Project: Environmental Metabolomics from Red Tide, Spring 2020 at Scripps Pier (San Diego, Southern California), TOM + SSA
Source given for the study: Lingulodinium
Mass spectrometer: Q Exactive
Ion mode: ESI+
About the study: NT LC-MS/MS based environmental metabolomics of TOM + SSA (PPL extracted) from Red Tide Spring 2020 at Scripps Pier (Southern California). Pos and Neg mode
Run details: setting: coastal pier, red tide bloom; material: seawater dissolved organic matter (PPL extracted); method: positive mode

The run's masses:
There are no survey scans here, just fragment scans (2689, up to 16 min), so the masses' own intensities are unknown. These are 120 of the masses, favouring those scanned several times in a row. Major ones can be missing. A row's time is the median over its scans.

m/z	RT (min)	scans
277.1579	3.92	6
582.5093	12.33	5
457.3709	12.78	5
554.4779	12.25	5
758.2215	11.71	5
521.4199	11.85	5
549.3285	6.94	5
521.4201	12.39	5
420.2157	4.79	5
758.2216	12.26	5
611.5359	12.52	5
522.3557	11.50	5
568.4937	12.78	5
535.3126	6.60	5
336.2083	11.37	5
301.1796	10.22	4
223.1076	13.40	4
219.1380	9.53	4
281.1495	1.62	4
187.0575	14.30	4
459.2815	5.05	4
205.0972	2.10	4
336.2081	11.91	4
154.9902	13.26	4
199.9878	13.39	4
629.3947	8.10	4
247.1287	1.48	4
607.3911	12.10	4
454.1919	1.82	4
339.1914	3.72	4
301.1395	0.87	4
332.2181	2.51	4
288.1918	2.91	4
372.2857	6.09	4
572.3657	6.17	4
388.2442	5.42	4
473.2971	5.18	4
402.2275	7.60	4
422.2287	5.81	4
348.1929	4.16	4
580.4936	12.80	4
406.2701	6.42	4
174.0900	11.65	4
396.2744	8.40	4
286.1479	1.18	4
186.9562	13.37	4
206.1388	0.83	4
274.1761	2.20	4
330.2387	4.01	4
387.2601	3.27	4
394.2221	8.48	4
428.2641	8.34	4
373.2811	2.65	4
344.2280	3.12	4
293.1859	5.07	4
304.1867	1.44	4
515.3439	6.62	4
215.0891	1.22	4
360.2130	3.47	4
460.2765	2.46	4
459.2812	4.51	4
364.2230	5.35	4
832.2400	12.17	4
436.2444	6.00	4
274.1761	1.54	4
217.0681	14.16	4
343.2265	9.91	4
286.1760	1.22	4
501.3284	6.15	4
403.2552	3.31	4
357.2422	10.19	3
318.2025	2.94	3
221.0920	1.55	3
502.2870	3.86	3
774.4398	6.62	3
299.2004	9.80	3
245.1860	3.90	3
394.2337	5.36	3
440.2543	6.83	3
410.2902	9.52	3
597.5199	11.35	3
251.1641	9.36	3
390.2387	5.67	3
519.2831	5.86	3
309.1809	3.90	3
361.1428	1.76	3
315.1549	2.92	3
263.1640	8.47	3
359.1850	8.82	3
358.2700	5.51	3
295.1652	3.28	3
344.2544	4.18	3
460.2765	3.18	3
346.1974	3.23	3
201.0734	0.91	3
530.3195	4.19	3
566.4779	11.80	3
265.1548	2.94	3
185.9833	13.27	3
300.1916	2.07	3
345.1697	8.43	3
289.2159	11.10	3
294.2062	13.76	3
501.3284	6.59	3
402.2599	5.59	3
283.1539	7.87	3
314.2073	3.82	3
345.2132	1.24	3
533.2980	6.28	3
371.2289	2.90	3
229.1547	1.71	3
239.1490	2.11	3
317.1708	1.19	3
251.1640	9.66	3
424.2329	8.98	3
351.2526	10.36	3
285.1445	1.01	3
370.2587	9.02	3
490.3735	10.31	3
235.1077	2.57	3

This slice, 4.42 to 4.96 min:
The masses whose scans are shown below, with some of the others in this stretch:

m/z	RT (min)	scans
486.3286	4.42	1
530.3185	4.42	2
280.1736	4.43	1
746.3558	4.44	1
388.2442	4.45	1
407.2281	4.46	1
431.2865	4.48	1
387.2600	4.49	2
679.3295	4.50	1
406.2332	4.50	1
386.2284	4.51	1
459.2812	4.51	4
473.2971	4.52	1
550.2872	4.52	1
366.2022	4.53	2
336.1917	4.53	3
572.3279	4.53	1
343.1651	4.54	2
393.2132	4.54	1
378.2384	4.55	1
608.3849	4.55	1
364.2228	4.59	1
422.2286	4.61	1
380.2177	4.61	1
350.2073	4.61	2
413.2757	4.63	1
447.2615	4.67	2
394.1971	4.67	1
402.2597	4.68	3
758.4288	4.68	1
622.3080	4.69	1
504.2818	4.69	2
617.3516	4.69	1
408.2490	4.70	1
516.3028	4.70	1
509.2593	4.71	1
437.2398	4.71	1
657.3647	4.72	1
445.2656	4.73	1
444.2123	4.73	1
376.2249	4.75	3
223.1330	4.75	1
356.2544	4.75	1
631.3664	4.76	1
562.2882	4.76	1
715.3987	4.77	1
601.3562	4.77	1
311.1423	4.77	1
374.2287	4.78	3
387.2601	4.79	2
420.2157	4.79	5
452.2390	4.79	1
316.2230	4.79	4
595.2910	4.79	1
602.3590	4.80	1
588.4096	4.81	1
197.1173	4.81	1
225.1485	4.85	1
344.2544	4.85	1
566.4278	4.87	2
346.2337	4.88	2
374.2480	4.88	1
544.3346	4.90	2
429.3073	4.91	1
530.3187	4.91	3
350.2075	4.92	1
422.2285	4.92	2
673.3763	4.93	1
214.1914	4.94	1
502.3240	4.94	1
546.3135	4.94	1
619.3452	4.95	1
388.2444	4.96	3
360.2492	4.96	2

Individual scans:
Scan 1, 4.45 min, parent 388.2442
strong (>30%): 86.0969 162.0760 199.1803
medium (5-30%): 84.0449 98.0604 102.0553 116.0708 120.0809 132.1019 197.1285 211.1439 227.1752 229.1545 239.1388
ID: C18H34N3O6+; most likely C18H33N3O6 as [M+H]+. No structure assigned.
Assigned peaks: 84.0449 C4H6NO+; 86.0969 C5H12N+; 98.0604 C5H8NO+; 102.0553 C4H8NO2+; 116.0708 C5H10NO2+; 132.1019 C6H14NO2+; 162.0760 C6H12NO4+; 197.1285 C10H17N2O2+ (C8H17NO4 lost); 199.1803 C11H23N2O+ (C7H11NO5 lost); 211.1439 C11H19N2O2+ (C7H15NO4 lost); 227.1752 C12H23N2O2+ (C6H11NO4 lost); 229.1545 C11H21N2O3+ (C7H13NO3 lost); 239.1388 C12H19N2O3+ (C6H15NO3 lost)

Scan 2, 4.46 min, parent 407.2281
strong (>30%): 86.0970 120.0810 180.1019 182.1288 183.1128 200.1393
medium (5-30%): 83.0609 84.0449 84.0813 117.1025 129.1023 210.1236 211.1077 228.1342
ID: C20H31N4O5+; most likely C20H30N4O5 as [M+H]+. No structure assigned.
Assigned peaks: 83.0609 C4H7N2+; 84.0449 C4H6NO+; 84.0813 C5H10N+; 86.0970 C5H12N+; 117.1025 C5H13N2O+; 129.1023 C6H13N2O+; 180.1019 C10H14NO2+; 182.1288 C9H16N3O+; 183.1128 C9H15N2O2+; 200.1393 C9H18N3O2+; 210.1236 C10H16N3O2+ (C10H15NO3 lost); 211.1077 C10H15N2O3+ (C10H16N2O2 lost); 228.1342 C10H18N3O3+ (C10H13NO2 lost)
Structure candidates for C20H30N4O5 [M+H]+, most likely first: COC(=O)C(Cc1ccccc1)NC(=O)C(NC(=O)C(N)CCC(N)=O)C(C)C (in silico), p=0.16; other, p=0.84

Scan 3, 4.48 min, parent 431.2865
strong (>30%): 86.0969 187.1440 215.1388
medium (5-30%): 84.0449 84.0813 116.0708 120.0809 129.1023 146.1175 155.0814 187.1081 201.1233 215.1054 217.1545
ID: The ion is C20H39N4O6+. This ion alone may not settle the call.
Assigned peaks: 84.0449 C4H6NO+; 84.0813 C5H10N+; 86.0969 C5H12N+; 116.0708 C5H10NO2+; 129.1023 C6H13N2O+; 146.1175 C7H16NO2+; 155.0814 C7H11N2O2+; 187.1081 C8H15N2O3+; 187.1440 C9H19N2O2+; 201.1233 C9H17N2O3+; 215.1388 C10H19N2O3+; 217.1545 C10H21N2O3+

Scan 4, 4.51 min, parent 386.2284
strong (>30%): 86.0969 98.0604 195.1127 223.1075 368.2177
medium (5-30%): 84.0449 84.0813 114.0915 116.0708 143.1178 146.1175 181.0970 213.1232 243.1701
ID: C18H32N3O6+; most likely C18H31N3O6 as [M+H]+. No structure assigned.
Assigned peaks: 84.0449 C4H6NO+; 84.0813 C5H10N+; 86.0969 C5H12N+; 98.0604 C5H8NO+; 114.0915 C6H12NO+; 116.0708 C5H10NO2+; 143.1178 C7H15N2O+; 146.1175 C7H16NO2+; 181.0970 C9H13N2O2+; 195.1127 C10H15N2O2+ (C8H17NO4 lost); 213.1232 C10H17N2O3+ (C8H15NO3 lost); 223.1075 C11H15N2O3+ (C7H17NO3 lost); 243.1701 C12H23N2O3+ (C6H9NO3 lost); 368.2177 C18H30N3O5+ (H2O lost)

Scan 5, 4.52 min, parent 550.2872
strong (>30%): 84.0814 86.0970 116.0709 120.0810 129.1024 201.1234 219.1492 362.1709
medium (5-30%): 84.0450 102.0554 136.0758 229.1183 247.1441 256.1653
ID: C26H40N5O8+; most likely C26H39N5O8 as [M+H]+. No structure assigned.
Assigned peaks: 84.0450 C4H6NO+; 84.0814 C5H10N+; 86.0970 C5H12N+; 102.0554 C4H8NO2+; 116.0709 C5H10NO2+; 129.1024 C6H13N2O+; 136.0758 C8H10NO+; 201.1234 C9H17N2O3+; 219.1492 C13H19N2O+; 229.1183 C10H17N2O4+; 247.1441 C14H19N2O2+; 256.1653 C12H22N3O3+; 362.1709 C18H24N3O5+ (C8H16N2O3 lost)

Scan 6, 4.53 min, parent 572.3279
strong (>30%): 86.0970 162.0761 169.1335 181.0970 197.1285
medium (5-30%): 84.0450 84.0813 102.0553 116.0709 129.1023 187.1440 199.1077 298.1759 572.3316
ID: C26H46N5O9+; most likely C26H45N5O9 as [M+H]+. No structure assigned.
Assigned peaks: 84.0450 C4H6NO+; 84.0813 C5H10N+; 86.0970 C5H12N+; 102.0553 C4H8NO2+; 116.0709 C5H10NO2+; 129.1023 C6H13N2O+; 162.0761 C6H12NO4+; 169.1335 C9H17N2O+; 181.0970 C9H13N2O2+; 187.1440 C9H19N2O2+; 197.1285 C10H17N2O2+; 199.1077 C9H15N2O3+; 298.1759 C14H24N3O4+; 572.3316 C26H46N5O9+ precursor

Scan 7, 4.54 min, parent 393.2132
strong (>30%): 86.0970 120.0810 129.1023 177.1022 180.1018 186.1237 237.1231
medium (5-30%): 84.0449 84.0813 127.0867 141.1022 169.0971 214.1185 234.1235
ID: C19H29N4O5+; most likely C19H28N4O5 as [M+H]+. No structure assigned.
Assigned peaks: 84.0449 C4H6NO+; 84.0813 C5H10N+; 86.0970 C5H12N+; 127.0867 C6H11N2O+; 129.1023 C6H13N2O+; 141.1022 C7H13N2O+; 169.0971 C8H13N2O2+; 177.1022 C10H13N2O+; 180.1018 C10H14NO2+; 186.1237 C8H16N3O2+; 214.1185 C9H16N3O3+ (C10H13NO2 lost); 234.1235 C12H16N3O2+ (C7H13NO3 lost); 237.1231 C12H17N2O3+ (C7H12N2O2 lost)

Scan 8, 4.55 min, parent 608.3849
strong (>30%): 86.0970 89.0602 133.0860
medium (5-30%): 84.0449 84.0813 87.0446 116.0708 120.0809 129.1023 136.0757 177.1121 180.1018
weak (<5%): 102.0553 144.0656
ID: The ion is C26H58NO14+.
Assigned peaks: 87.0446 C4H7O2+; 89.0602 C4H9O2+; 133.0860 C6H13O3+; 177.1121 C8H17O4+; 180.1018 C10H14NO2+

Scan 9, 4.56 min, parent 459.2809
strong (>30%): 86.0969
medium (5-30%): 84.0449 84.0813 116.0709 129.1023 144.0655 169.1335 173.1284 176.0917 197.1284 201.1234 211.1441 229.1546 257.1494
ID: C21H39N4O7+; most likely C21H38N4O7 as [M+H]+. No structure assigned.
Assigned peaks: 84.0449 C4H6NO+; 84.0813 C5H10N+; 86.0969 C5H12N+; 116.0709 C5H10NO2+; 129.1023 C6H13N2O+; 144.0655 C6H10NO3+; 169.1335 C9H17N2O+; 173.1284 C8H17N2O2+; 176.0917 C7H14NO4+; 197.1284 C10H17N2O2+; 201.1234 C9H17N2O3+; 211.1441 C11H19N2O2+; 229.1546 C11H21N2O3+; 257.1494 C12H21N2O4+

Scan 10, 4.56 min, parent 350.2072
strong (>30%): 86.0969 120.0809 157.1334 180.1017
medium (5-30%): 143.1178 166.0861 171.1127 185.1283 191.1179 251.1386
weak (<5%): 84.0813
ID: C18H28N3O4+; most likely C18H27N3O4 as [M+H]+. No structure assigned.
Assigned peaks: 84.0813 C5H10N+; 86.0969 C5H12N+; 143.1178 C7H15N2O+; 157.1334 C8H17N2O+ (C10H11NO3 lost); 166.0861 C9H12NO2+ (C9H16N2O2 lost); 171.1127 C8H15N2O2+ (C10H13NO2 lost); 180.1017 C10H14NO2+ (C8H14N2O2 lost); 185.1283 C9H17N2O2+ (C9H11NO2 lost); 191.1179 C11H15N2O+ (C7H13NO3 lost); 251.1386 C13H19N2O3+ (C5H9NO lost)

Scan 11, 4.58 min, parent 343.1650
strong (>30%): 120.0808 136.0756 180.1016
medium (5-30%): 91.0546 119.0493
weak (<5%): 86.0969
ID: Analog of Tyr-Phe (NC(Cc1ccc(O)cc1)C(=O)NC(Cc1ccccc1)C(=O)O); mass difference +14.0157, +CH2. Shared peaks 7, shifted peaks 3. Likely C19H22N2O4, observed as [M+H]+. Probably one more CH2 (methylated form or homolog); the site is not known. Treat the relationship as a lead only.
Assigned peaks: 86.0969 C5H12N+; 91.0546 C7H7+; 119.0493 C8H7O+; 136.0756 C8H10NO+; 180.1016 C10H14NO2+ (C9H9NO2 lost)

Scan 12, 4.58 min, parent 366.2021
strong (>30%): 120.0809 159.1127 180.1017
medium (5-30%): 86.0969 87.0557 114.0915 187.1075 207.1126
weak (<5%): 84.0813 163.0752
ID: C18H28N3O5+; most likely C18H27N3O5 as [M+H]+. No structure assigned.
Assigned peaks: 84.0813 C5H10N+; 86.0969 C5H12N+; 87.0557 C3H7N2O+; 114.0915 C6H12NO+; 159.1127 C7H15N2O2+; 163.0752 C10H11O2+; 180.1017 C10H14NO2+ (C8H14N2O3 lost); 187.1075 C8H15N2O3+ (C10H13NO2 lost); 207.1126 C11H15N2O2+ (C7H13NO3 lost)

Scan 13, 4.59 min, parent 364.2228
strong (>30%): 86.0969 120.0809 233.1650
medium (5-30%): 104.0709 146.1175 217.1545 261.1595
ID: C19H30N3O4+; most likely C19H29N3O4 as [M+H]+. No structure assigned.
Assigned peaks: 86.0969 C5H12N+; 104.0709 C4H10NO2+; 146.1175 C7H16NO2+; 217.1545 C10H21N2O3+ (C9H9NO lost); 233.1650 C14H21N2O+ (C5H9NO3 lost); 261.1595 C15H21N2O2+ (C4H9NO2 lost)

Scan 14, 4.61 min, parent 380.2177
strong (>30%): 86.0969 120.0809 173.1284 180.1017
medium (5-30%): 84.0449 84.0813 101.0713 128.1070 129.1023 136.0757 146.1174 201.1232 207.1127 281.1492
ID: C19H30N3O5+; most likely C19H29N3O5 as [M+H]+. No structure assigned. Class: Polypeptides.
Assigned peaks: 84.0449 C4H6NO+; 84.0813 C5H10N+; 86.0969 C5H12N+; 101.0713 C4H9N2O+; 128.1070 C7H14NO+; 129.1023 C6H13N2O+; 136.0757 C8H10NO+; 146.1174 C7H16NO2+; 173.1284 C8H17N2O2+; 180.1017 C10H14NO2+; 201.1232 C9H17N2O3+ (C10H13NO2 lost); 207.1127 C11H15N2O2+ (C8H15NO3 lost); 281.1492 C14H21N2O4+ (C5H9NO lost)

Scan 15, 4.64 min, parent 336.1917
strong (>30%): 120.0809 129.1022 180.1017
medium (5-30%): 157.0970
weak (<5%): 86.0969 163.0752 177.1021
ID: C17H26N3O4+; most likely C17H25N3O4 as [M+H]+. No structure assigned. Class: Carboxylic acids and derivatives.
Assigned peaks: 86.0969 C5H12N+; 129.1022 C6H13N2O+; 157.0970 C7H13N2O2+ (C10H13NO2 lost); 163.0752 C10H11O2+ (C7H15N3O2 lost); 177.1021 C10H13N2O+ (C7H13NO3 lost); 180.1017 C10H14NO2+ (C7H12N2O2 lost)

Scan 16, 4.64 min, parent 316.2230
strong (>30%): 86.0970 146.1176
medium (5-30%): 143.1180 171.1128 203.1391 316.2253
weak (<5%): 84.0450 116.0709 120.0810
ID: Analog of H-Leu-Ile-OH (CCC(C)C(NC(=O)C(N)CC(C)C)C(=O)O); mass difference +71.0371, +C3H5NO. (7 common, 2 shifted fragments) Formula C15H29N3O4, [M+H]+. Treat the relationship as a lead only.
Assigned peaks: 86.0970 C5H12N+; 116.0709 C5H10NO2+; 143.1180 C7H15N2O+ (C8H15NO3 lost); 146.1176 C7H16NO2+ (C8H14N2O2 lost); 203.1391 C9H19N2O3+ (C6H11NO lost); 316.2253 C15H30N3O4+ precursor

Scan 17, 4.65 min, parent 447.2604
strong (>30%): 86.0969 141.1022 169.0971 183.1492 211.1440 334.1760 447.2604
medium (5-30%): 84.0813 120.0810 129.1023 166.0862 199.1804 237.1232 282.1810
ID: C23H35N4O5+; most likely C23H34N4O5 as [M+H]+. No structure assigned. Class: Polypeptides.
Assigned peaks: 84.0813 C5H10N+; 86.0969 C5H12N+; 129.1023 C6H13N2O+; 141.1022 C7H13N2O+; 166.0862 C9H12NO2+; 169.0971 C8H13N2O2+; 183.1492 C10H19N2O+; 199.1804 C11H23N2O+; 211.1440 C11H19N2O2+; 237.1232 C12H17N2O3+; 282.1810 C14H24N3O3+ (C9H11NO2 lost); 334.1760 C17H24N3O4+ (C6H11NO lost); 447.2604 C23H35N4O5+ precursor
Structure candidates for C23H34N4O5 [M+H]+, most likely first: CC(C)CC(N)C(=O)N1CCCC1C(=O)NC(C)C(=O)NC(Cc1ccccc1)C(=O)O (in silico), p=0.06; CCC(C)C(N)C(=O)N1CCCC1C(=O)NC(C)C(=O)NC(Cc1ccccc1)C(=O)O (in silico), p=0.04; other, p=0.90

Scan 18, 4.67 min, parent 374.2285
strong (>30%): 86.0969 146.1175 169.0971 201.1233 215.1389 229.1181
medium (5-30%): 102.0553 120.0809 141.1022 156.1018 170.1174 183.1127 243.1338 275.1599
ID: C17H32N3O6+; most likely C17H31N3O6 as [M+H]+. No structure assigned. Class: Polypeptides.
Assigned peaks: 86.0969 C5H12N+; 102.0553 C4H8NO2+; 141.1022 C7H13N2O+; 146.1175 C7H16NO2+; 156.1018 C8H14NO2+; 169.0971 C8H13N2O2+; 170.1174 C9H16NO2+; 183.1127 C9H15N2O2+ (C8H17NO4 lost); 201.1233 C9H17N2O3+ (C8H15NO3 lost); 215.1389 C10H19N2O3+ (C7H13NO3 lost); 229.1181 C10H17N2O4+ (C7H15NO2 lost); 243.1338 C11H19N2O4+ (C6H13NO2 lost); 275.1599 C12H23N2O5+ (C5H9NO lost)

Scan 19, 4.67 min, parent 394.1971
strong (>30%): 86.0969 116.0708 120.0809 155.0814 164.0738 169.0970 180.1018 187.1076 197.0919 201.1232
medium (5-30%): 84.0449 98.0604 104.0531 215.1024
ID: C19H28N3O6+; most likely C19H27N3O6 as [M+H]+. No structure assigned.
Assigned peaks: 84.0449 C4H6NO+; 86.0969 C5H12N+; 98.0604 C5H8NO+; 116.0708 C5H10NO2+; 155.0814 C7H11N2O2+; 169.0970 C8H13N2O2+; 180.1018 C10H14NO2+; 187.1076 C8H15N2O3+; 197.0919 C9H13N2O3+ (C10H15NO3 lost); 201.1232 C9H17N2O3+ (C10H11NO3 lost); 215.1024 C9H15N2O4+ (C10H13NO2 lost)

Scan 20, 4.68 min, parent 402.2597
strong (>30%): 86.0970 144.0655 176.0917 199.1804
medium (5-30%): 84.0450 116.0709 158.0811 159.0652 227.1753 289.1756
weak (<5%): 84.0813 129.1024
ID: C19H36N3O6+; most likely C19H35N3O6 as [M+H]+. No structure assigned.
Assigned peaks: 84.0450 C4H6NO+; 84.0813 C5H10N+; 86.0970 C5H12N+; 116.0709 C5H10NO2+; 129.1024 C6H13N2O+; 144.0655 C6H10NO3+; 158.0811 C7H12NO3+; 159.0652 C7H11O4+; 176.0917 C7H14NO4+; 199.1804 C11H23N2O+; 227.1753 C12H23N2O2+ (C7H13NO4 lost); 289.1756 C13H25N2O5+ (C6H11NO lost)

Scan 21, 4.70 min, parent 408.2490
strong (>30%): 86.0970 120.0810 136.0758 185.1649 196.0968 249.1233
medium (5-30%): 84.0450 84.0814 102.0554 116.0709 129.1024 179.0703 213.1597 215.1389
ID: C21H34N3O5+; most likely C21H33N3O5 as [M+H]+. No structure assigned. Class: Polypeptides.
Assigned peaks: 84.0450 C4H6NO+; 84.0814 C5H10N+; 86.0970 C5H12N+; 102.0554 C4H8NO2+; 116.0709 C5H10NO2+; 129.1024 C6H13N2O+; 136.0758 C8H10NO+; 179.0703 C10H11O3+; 185.1649 C10H21N2O+; 196.0968 C10H14NO3+; 213.1597 C11H21N2O2+ (C10H13NO3 lost); 215.1389 C10H19N2O3+ (C11H15NO2 lost); 249.1233 C13H17N2O3+ (C8H17NO2 lost)

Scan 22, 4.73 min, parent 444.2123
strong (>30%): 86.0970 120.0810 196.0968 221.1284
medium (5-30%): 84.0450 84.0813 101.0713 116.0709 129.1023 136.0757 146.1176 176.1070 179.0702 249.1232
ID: C23H30N3O6+; most likely C23H29N3O6 as [M+H]+. No structure assigned.
Assigned peaks: 84.0450 C4H6NO+; 84.0813 C5H10N+; 86.0970 C5H12N+; 101.0713 C4H9N2O+; 116.0709 C5H10NO2+; 129.1023 C6H13N2O+; 136.0757 C8H10NO+; 146.1176 C7H16NO2+; 176.1070 C11H14NO+; 179.0702 C10H11O3+; 196.0968 C10H14NO3+; 221.1284 C12H17N2O2+; 249.1232 C13H17N2O3+ (C10H13NO3 lost)

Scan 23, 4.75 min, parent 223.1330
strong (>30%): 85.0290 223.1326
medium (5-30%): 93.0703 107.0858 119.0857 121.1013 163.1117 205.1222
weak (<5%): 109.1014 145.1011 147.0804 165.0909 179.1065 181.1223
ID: C13H19O3+; most likely C13H18O3 as [M+H]+. No structure assigned.
Assigned peaks: 85.0290 C4H5O2+ (C9H14O lost); 93.0703 C7H9+ (C6H10O3 lost); 107.0858 C8H11+ (C5H8O3 lost); 109.1014 C8H13+ (C5H6O3 lost); 119.0857 C9H11+ (C4H8O3 lost); 121.1013 C9H13+ (C4H6O3 lost); 145.1011 C11H13+ (C2H6O3 lost); 147.0804 C10H11O+ (C3H8O2 lost); 163.1117 C11H15O+ (C2H4O2 lost); 165.0909 C10H13O2+ (C3H6O lost); 179.1065 C11H15O2+ (C2H4O lost); 181.1223 C11H17O2+ (C2H2O lost); 205.1222 C13H17O2+ (H2O lost); 223.1326 C13H19O3+ precursor

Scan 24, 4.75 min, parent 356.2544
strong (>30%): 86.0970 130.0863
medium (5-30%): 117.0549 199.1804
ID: The ion is C18H34N3O4+.
Assigned peaks: 86.0970 C5H12N+; 117.0549 C5H9O3+; 130.0863 C6H12NO2+; 199.1804 C11H23N2O+ (C7H11NO3 lost)

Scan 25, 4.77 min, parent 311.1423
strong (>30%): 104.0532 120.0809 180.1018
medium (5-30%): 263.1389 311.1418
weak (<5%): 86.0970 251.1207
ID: C15H23N2O3S+; most likely C15H22N2O3S as [M+H]+. No structure assigned.
Assigned peaks: 86.0970 C5H12N+; 104.0532 C4H10NS+; 180.1018 C10H14NO2+ (C5H9NOS lost); 251.1207 C13H19N2OS+ (C2H4O2 lost); 263.1389 C14H19N2O3+ (CH4S lost); 311.1418 C15H23N2O3S+ precursor
Structure candidates for C15H22N2O3S [M+H]+, most likely first: COC(=O)C(Cc1ccccc1)NC(=O)C(N)CCSC (in silico), p=0.22; other, p=0.78

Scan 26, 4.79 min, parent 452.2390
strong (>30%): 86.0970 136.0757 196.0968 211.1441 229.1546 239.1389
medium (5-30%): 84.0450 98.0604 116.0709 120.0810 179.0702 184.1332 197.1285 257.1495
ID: C22H34N3O7+; most likely C22H33N3O7 as [M+H]+. No structure assigned.
Assigned peaks: 84.0450 C4H6NO+; 86.0970 C5H12N+; 98.0604 C5H8NO+; 116.0709 C5H10NO2+; 136.0757 C8H10NO+; 179.0702 C10H11O3+; 184.1332 C10H18NO2+; 196.0968 C10H14NO3+; 197.1285 C10H17N2O2+; 211.1441 C11H19N2O2+; 229.1546 C11H21N2O3+; 239.1389 C12H19N2O3+; 257.1495 C12H21N2O4+ (C10H13NO3 lost)

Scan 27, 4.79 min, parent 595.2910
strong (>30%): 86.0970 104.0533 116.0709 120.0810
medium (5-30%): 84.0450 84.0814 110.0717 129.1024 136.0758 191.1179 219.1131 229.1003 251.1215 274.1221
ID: Low-mass fragments fit 136.0758 C8H10NO+, 129.1024 C6H13N2O+, 116.0709 C5H10NO2+, 110.0717 C5H8N3+, 86.0970 C5H12N+, 84.0814 C5H10N+, 84.0450 C4H6NO+. Often a marker: 136.0758 (tyrosine immonium), 110.0717 (histidine immonium), 86.0970 (leucine or isoleucine immonium); isomers are possible.

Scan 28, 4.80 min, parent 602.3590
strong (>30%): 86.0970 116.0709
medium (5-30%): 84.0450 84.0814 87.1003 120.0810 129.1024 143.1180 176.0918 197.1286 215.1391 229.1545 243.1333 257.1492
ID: Formula candidates: C36H48N3O5+ 0.36. Low-mass fragments fit 143.1180 C7H15N2O+, 129.1024 C6H13N2O+, 116.0709 C5H10NO2+, 86.0970 C5H12N+, 84.0814 C5H10N+, 84.0450 C4H6NO+. Often a marker: 86.0970 (leucine or isoleucine immonium), 84.0450 (glutamate or glutamine fragment); isomers are possible.

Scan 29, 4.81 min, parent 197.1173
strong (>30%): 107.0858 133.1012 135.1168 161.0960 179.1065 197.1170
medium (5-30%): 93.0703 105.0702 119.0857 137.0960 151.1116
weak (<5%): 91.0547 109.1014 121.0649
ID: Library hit: Loliolide; C11H16O3; [M+H]+; CC1(C)CC(O)CC2(C)OC(=O)C=C12.
Assigned peaks: 91.0547 C7H7+ (C4H10O3 lost); 93.0703 C7H9+ (C4H8O3 lost); 105.0702 C8H9+ (C3H8O3 lost); 107.0858 C8H11+ (C3H6O3 lost); 109.1014 C8H13+ (C3H4O3 lost); 119.0857 C9H11+ (C2H6O3 lost); 121.0649 C8H9O+ (C3H8O2 lost); 133.1012 C10H13+ (CH2O2 + H2O lost); 135.1168 C10H15+ (CH2O3 lost); 137.0960 C9H13O+ (C2H4O2 lost); 151.1116 C10H15O+ (CH2O2 lost); 161.0960 C11H13O+ (2 H2O lost); 179.1065 C11H15O2+ (H2O lost); 197.1170 C11H17O3+ precursor

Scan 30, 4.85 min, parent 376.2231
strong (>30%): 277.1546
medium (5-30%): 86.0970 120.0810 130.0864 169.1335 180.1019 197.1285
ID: C20H30N3O4+; most likely C20H29N3O4 as [M+H]+. No structure assigned.
Assigned peaks: 86.0970 C5H12N+; 130.0864 C6H12NO2+; 169.1335 C9H17N2O+; 180.1019 C10H14NO2+ (C10H16N2O2 lost); 197.1285 C10H17N2O2+ (C10H13NO2 lost); 277.1546 C15H21N2O3+ (C5H9NO lost)
Structure candidates for C20H29N3O4 [M+H]+, most likely first: COC(=O)C(Cc1ccccc1)NC(=O)C(NC(=O)C1CCCN1)C(C)C (in silico), p=0.08; COC(=O)C(Cc1ccccc1)NC(=O)C1CCCN1C(=O)C(N)C(C)C (in silico), p=0.04; other, p=0.88

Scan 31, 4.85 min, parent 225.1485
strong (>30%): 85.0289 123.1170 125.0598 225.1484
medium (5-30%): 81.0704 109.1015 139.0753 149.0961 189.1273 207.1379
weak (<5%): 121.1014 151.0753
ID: The ion is C13H21O3+.
Assigned peaks: 81.0704 C6H9+ (C7H12O3 lost); 85.0289 C4H5O2+ (C9H16O lost); 109.1015 C8H13+ (C5H8O3 lost); 121.1014 C9H13+ (C4H8O3 lost); 123.1170 C9H15+ (C4H6O3 lost); 125.0598 C7H9O2+ (C6H12O lost); 139.0753 C8H11O2+ (C5H10O lost); 149.0961 C10H13O+ (C3H8O2 lost); 151.0753 C9H11O2+ (C4H10O lost); 189.1273 C13H17O+ (2 H2O lost); 207.1379 C13H19O2+ (H2O lost); 225.1484 C13H21O3+ precursor

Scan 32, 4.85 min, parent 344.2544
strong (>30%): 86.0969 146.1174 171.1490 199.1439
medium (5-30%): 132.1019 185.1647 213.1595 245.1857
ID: C17H34N3O4+; most likely C17H33N3O4 as [M+H]+. No structure assigned.
Assigned peaks: 86.0969 C5H12N+; 132.1019 C6H14NO2+; 146.1174 C7H16NO2+ (C10H18N2O2 lost); 171.1490 C9H19N2O+ (C8H15NO3 lost); 185.1647 C10H21N2O+ (C7H13NO3 lost); 199.1439 C10H19N2O2+ (C7H15NO2 lost); 213.1595 C11H21N2O2+ (C6H13NO2 lost); 245.1857 C12H25N2O3+ (C5H9NO lost)

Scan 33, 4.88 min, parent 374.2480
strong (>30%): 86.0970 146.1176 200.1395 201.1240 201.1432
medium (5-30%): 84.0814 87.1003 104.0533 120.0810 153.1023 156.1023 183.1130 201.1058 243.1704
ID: C17H33N4O5+; most likely C17H32N4O5 as [M+H]+. No structure assigned. What was isolated is the M+1 isotope of that ion.

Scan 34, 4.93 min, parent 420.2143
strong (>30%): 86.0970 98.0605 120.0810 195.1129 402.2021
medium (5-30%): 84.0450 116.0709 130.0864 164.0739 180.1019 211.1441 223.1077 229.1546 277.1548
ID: C18H34N3O6S+; most likely C18H33N3O6S as [M+H]+. No structure assigned.
Assigned peaks: 84.0450 C4H6NO+; 86.0970 C5H12N+; 98.0605 C5H8NO+; 116.0709 C5H10NO2+; 130.0864 C6H12NO2+; 164.0739 C6H14NO2S+; 180.1019 C10H14NO2+; 195.1129 C10H15N2O2+; 211.1441 C11H19N2O2+; 223.1077 C11H15N2O3+; 229.1546 C11H21N2O3+ (C7H13NO3S lost); 277.1548 C15H21N2O3+

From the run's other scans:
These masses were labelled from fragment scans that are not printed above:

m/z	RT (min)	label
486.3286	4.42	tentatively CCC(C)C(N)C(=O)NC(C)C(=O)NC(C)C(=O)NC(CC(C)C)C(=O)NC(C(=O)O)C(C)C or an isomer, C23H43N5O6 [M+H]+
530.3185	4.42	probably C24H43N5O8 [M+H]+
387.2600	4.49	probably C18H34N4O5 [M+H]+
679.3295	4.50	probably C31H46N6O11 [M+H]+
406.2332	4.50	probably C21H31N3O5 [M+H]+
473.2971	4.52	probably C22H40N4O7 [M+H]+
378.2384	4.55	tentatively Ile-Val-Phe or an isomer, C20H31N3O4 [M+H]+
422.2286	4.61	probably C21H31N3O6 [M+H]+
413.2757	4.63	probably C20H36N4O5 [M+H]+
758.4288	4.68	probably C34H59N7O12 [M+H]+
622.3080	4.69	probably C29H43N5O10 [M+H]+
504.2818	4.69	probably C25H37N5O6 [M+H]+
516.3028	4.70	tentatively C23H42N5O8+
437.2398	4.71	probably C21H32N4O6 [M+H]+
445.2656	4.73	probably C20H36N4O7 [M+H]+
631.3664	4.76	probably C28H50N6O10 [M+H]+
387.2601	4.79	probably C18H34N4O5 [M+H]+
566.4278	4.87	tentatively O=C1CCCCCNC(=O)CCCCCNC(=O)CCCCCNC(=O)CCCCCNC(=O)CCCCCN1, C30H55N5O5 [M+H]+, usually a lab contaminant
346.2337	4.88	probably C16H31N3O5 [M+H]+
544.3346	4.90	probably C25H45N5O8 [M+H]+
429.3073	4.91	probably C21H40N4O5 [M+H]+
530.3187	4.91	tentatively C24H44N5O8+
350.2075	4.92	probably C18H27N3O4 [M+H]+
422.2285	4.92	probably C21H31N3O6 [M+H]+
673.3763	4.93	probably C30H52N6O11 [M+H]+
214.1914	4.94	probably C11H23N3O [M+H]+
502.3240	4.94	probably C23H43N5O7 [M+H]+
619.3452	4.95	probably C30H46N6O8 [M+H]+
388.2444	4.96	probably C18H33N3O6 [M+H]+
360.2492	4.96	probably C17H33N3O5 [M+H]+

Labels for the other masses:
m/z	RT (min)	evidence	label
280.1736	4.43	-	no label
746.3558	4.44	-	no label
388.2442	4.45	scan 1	probably C18H33N3O6 [M+H]+
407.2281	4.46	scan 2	probably C20H30N4O5 [M+H]+
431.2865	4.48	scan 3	probably C20H39N4O6+
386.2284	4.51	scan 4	probably C18H31N3O6 [M+H]+
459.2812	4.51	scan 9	probably C21H38N4O7 [M+H]+
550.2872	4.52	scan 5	probably C26H39N5O8 [M+H]+
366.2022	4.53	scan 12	probably C18H27N3O5 [M+H]+
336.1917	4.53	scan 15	probably C17H25N3O4 [M+H]+
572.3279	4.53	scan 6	probably C26H45N5O9 [M+H]+
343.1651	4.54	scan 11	probably C19H22N2O4 [M+H]+
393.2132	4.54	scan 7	probably C19H28N4O5 [M+H]+
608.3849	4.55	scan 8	C26H58NO14+
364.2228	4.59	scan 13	probably C19H29N3O4 [M+H]+
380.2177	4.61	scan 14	probably C19H29N3O5 [M+H]+
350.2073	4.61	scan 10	probably C18H27N3O4 [M+H]+
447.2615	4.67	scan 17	probably C23H34N4O5 [M+H]+
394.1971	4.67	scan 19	probably C19H27N3O6 [M+H]+
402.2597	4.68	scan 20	probably C19H35N3O6 [M+H]+
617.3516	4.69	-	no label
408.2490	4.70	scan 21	probably C21H33N3O5 [M+H]+
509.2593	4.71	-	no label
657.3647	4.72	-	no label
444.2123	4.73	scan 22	probably C23H29N3O6 [M+H]+
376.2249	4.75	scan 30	probably C20H29N3O4 [M+H]+
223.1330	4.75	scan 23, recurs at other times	probably C13H18O3 [M+H]+ (perhaps background, or a peak's tail)
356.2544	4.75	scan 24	C18H34N3O4+
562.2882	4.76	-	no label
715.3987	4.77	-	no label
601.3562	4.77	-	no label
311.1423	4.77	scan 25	probably C15H22N2O3S [M+H]+
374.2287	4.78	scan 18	probably C17H31N3O6 [M+H]+
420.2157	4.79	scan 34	probably C18H33N3O6S [M+H]+
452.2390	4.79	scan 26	probably C22H33N3O7 [M+H]+
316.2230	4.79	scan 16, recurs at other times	probably C15H29N3O4 [M+H]+ (perhaps background, or a peak's tail)
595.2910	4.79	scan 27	no label
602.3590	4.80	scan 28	no label
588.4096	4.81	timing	probably [M+Na]+ of the molecule that gives 566.4278 (C30H55N5O5), usually a lab contaminant
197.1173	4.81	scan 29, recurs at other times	putatively Loliolide, C11H16O3 [M+H]+ (perhaps background, or a peak's tail)
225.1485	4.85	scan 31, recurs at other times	C13H21O3+ (perhaps background, or a peak's tail)
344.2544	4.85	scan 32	probably C17H33N3O4 [M+H]+
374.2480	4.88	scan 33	perhaps an isotope peak of C17H33N4O5+
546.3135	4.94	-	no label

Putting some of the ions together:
- At 4.87 min, 2 masses probably come from one molecule, tentatively O=C1CCCCCNC(=O)CCCCCNC(=O)CCCCCNC(=O)CCCCCNC(=O)CCCCCN1 (C30H55N5O5), usually a lab contaminant: 566.4278 [M+H]+ and 588.4096 [M+Na]+.